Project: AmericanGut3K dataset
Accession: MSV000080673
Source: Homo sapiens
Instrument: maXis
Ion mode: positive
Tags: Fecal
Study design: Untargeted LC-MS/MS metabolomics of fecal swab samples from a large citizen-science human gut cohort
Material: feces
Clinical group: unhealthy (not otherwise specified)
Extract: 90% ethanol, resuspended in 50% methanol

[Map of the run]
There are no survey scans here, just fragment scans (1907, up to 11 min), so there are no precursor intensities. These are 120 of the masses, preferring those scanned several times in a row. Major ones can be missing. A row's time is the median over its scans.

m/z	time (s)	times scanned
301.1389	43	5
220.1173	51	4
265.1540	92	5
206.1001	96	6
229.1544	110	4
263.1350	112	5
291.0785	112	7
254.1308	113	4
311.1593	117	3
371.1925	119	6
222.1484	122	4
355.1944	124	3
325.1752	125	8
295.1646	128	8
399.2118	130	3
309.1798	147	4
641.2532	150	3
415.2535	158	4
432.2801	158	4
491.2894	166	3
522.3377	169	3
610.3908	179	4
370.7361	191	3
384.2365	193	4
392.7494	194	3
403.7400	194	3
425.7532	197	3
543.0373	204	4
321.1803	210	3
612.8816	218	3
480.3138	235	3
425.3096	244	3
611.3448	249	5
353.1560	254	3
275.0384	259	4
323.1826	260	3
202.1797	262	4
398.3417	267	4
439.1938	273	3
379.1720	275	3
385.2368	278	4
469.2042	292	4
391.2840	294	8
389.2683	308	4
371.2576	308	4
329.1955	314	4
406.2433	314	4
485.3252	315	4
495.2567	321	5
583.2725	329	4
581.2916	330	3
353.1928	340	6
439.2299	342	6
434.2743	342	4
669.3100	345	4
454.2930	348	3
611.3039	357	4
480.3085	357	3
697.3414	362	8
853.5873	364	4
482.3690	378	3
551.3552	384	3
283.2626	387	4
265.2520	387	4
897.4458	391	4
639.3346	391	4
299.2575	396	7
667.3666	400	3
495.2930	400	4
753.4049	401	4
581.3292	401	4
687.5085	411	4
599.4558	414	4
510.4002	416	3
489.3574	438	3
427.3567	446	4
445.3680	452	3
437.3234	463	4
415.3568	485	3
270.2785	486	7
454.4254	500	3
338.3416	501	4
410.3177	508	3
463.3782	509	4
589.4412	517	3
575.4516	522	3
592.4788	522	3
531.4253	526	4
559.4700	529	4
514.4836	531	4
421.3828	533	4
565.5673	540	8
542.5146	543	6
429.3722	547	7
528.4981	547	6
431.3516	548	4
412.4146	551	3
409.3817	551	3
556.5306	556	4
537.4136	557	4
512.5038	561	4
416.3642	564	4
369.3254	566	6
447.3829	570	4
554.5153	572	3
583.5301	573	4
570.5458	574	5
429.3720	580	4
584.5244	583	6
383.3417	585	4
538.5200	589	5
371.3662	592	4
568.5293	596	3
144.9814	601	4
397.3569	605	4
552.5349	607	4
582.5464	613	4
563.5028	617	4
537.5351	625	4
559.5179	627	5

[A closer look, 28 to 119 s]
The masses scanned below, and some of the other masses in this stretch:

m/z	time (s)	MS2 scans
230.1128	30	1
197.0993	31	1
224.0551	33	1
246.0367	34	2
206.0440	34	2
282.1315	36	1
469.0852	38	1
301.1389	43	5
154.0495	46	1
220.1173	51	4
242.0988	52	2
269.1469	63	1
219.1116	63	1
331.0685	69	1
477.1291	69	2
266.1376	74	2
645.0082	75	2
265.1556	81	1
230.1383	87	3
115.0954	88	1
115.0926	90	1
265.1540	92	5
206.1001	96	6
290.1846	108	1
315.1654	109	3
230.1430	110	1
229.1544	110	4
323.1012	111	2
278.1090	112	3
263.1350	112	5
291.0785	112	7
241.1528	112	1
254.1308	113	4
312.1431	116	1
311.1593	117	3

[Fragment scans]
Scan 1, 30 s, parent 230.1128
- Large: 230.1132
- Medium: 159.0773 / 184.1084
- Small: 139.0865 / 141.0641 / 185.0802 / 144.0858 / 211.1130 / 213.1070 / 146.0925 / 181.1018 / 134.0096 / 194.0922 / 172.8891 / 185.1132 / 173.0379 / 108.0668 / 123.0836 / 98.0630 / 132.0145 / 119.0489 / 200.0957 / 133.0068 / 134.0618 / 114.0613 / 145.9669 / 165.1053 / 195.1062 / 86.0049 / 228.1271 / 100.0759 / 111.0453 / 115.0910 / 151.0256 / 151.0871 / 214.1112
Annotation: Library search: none. No formula scored well. Precursor loses 2 H2O to 194.0922. Small ions: 139.0865 C7H11N2O+, 100.0759 C5H10NO+.

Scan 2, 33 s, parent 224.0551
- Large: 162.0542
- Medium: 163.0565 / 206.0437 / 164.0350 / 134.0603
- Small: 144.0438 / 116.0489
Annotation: C10H10NO5+; most likely C10H9NO5 as [M+H]+. No structure assigned. Estimated probability 0.90.
Ranked candidates for C10H9NO5 [M+H]+:
0.45 2,3-dihydro-3,5-dihydroxy-2-oxo-3-indoleacetic acid, O=C(O)CC1(O)C(=O)Nc2ccc(O)cc21
0.55 other
Assigned peaks:
206.0437 = C10H8NO4+ (loss of H2O)
162.0542 = C9H8NO2+ (loss of CH2O3)
144.0438 = C9H6NO+ (loss of CH4O4)
134.0603 = C8H8NO+ (loss of C2H2O4)

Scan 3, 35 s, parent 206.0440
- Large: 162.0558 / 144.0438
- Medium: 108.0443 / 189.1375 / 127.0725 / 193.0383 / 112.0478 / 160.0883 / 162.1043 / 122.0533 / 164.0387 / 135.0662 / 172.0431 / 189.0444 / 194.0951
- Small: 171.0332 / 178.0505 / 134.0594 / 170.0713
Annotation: Appears at about the same time as scan 2, and the two masses fit one molecule, C10H9NO5, as [M+H]+ there and [M+H-H2O]+ here. The ion is then C10H8NO4+.

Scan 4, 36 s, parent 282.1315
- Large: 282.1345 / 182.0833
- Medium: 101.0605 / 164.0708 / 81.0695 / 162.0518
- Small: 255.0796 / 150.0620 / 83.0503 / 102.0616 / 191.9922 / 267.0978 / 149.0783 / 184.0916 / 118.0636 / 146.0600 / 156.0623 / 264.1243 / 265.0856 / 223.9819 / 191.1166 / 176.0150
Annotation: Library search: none. No formula scored well. Small ions: 101.0605 C5H9O2+, 81.0695 C6H9+.

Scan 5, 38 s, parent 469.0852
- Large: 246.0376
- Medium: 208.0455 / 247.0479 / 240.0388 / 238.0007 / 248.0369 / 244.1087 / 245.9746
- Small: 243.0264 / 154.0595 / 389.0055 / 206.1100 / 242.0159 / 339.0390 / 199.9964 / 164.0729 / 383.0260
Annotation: Elutes with scan 2, and together they fit one molecule, C10H9NO5, as [M+H]+ there and [2M+Na]+ here. Going by this scan only: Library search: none. Formula candidates: C20H18N2NaO10+ 0.19.

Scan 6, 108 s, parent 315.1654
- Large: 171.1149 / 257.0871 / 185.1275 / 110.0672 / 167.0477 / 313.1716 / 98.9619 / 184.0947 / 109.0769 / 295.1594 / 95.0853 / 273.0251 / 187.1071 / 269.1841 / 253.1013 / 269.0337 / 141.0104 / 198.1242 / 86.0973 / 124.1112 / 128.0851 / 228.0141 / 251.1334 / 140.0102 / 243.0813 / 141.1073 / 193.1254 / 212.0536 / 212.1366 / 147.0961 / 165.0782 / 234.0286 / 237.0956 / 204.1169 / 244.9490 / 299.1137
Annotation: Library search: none. No formula scored well. Precursor loses HF to 295.1594. Small ions: 124.1112 C8H14N+, 95.0853 C7H11+.

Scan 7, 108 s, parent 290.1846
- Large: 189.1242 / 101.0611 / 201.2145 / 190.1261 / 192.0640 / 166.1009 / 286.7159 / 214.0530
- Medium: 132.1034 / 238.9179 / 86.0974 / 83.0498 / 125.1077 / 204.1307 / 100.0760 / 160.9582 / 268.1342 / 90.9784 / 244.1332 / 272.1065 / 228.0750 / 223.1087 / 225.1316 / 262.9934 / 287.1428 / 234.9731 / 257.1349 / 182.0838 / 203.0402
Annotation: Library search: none. No formula scored well. Small ions: 125.1077 C7H13N2+, 100.0760 C5H10NO+, 83.0498 C5H7O+.

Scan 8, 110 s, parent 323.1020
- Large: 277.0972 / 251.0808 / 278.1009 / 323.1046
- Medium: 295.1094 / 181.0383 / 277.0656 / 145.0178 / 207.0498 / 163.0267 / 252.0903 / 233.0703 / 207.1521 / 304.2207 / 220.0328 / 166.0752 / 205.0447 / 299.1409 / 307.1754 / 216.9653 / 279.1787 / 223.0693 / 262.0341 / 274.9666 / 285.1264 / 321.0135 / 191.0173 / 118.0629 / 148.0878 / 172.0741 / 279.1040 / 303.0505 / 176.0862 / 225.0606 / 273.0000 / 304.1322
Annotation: Ion formula probably C18H15N2O4+. Estimated probability 0.59.
Assigned peaks:
323.1046 = precursor
277.0972 = C17H13N2O2+ (loss of CH2O2)
252.0903 = C15H12N2O2+•
251.0808 = C15H11N2O2+ (loss of C3H4O2)
233.0703 = C15H9N2O+ (loss of C3H6O3)
163.0267 = C8H5NO3+•

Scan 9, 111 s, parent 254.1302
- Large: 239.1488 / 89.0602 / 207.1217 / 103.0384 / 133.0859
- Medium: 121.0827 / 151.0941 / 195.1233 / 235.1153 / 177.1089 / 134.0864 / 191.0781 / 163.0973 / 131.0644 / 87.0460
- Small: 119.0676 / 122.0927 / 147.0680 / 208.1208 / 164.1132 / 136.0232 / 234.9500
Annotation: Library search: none. No formula scored well.

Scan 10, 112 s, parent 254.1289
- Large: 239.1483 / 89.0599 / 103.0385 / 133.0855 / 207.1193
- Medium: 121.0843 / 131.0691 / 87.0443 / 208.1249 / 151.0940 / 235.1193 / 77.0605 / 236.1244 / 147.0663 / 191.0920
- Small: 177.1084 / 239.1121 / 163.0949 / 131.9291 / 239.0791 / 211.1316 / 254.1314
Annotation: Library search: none. No formula scored well. Small ions: 77.0605 C3H9O2+.

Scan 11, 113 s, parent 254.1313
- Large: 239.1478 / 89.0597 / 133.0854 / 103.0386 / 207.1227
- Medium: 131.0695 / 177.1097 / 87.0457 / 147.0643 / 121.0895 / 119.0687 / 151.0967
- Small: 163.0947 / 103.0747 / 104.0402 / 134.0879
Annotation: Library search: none. No formula scored well.

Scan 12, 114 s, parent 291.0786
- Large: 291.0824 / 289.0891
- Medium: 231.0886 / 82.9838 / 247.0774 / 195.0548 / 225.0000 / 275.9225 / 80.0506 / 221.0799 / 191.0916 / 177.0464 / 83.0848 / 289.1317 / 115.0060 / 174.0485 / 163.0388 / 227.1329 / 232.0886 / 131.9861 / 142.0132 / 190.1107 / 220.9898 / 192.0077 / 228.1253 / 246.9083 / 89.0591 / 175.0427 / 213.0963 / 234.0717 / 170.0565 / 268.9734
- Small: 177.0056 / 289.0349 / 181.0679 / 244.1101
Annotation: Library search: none. No formula scored well. Small ions: 89.0591 C4H9O2+, 83.0848 C6H11+.

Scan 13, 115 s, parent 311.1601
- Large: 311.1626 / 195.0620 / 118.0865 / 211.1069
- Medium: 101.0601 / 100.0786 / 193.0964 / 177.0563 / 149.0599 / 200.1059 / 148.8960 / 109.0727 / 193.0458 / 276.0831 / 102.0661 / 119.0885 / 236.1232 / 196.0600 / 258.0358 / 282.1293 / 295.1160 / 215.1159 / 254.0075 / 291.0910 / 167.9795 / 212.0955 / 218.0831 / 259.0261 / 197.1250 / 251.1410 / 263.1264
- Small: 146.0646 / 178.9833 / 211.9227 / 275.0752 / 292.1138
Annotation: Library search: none. No formula scored well. Small ions: 118.0865 C5H12NO2+, 101.0601 C5H9O2+.

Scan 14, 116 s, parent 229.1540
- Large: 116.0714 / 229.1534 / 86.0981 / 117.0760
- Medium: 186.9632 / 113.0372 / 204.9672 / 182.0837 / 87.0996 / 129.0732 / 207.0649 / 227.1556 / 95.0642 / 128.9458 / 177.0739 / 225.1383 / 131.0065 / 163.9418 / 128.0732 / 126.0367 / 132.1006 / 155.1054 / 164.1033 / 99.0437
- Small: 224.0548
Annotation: C11H21N2O3+; most likely C11H20N2O3 as [M+H]+. No structure assigned.

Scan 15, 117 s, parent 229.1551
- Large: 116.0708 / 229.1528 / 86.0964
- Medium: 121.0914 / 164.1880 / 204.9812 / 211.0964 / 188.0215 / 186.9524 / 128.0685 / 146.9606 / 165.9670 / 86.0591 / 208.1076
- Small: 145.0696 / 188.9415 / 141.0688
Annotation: Ion formula probably C11H21N2O3+. Estimated probability 0.64. Likely class: Carboxylic acids and derivatives.
Ranked candidates for C11H20N2O3 [M+H]+:
0.29 H-Ile-Pro-OH, CCC(C)C(N)C(=O)N1CCCC1C(=O)O
0.03 Leucylproline, CC(C)CC(N)C(=O)N1CCCC1C(=O)O
0.68 other
Assigned peaks:
229.1528 = precursor
116.0708 = C5H10NO2+
86.0964 = C5H12N+
86.0591 = C4H8NO+

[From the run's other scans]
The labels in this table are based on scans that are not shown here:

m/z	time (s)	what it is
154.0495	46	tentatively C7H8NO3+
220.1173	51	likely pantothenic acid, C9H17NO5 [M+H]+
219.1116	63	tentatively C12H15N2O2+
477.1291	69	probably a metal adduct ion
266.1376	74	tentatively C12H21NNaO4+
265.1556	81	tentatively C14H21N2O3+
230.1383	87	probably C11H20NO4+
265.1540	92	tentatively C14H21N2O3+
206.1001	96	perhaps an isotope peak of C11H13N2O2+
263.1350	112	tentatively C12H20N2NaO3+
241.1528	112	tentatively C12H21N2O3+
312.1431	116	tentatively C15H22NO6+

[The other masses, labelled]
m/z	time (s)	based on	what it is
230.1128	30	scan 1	unknown
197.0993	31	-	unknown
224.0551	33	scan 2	probably C10H9NO5 [M+H]+
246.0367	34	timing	probably [M+Na]+ of the molecule that gives 224.0551 (C10H9NO5)
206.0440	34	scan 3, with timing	probably [M+H-H2O]+ of the molecule that gives 224.0551 (C10H9NO5)
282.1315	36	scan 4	unknown
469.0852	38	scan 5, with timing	probably [2M+Na]+ of the molecule that gives 224.0551 (C10H9NO5)
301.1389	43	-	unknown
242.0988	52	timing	probably [M+Na]+ of the molecule that gives 220.1173 (likely pantothenic acid)
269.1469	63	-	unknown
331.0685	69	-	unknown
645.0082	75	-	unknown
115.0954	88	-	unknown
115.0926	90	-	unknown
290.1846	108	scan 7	unknown
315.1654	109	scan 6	unknown
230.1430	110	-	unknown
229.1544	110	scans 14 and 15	probably C11H20N2O3 [M+H]+
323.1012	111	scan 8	tentatively C18H15N2O4+
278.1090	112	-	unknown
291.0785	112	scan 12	unknown
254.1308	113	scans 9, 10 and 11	unknown
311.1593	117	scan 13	unknown

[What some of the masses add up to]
- At 33 s, 4 masses probably come from one molecule, C10H9NO5: 224.0551 [M+H]+, 246.0367 [M+Na]+, 206.0440 [M+H-H2O]+ and 469.0852 [2M+Na]+.
- At 51 s, 2 masses probably come from one molecule, likely pantothenic acid (C9H17NO5): 220.1173 [M+H]+ and 242.0988 [M+Na]+.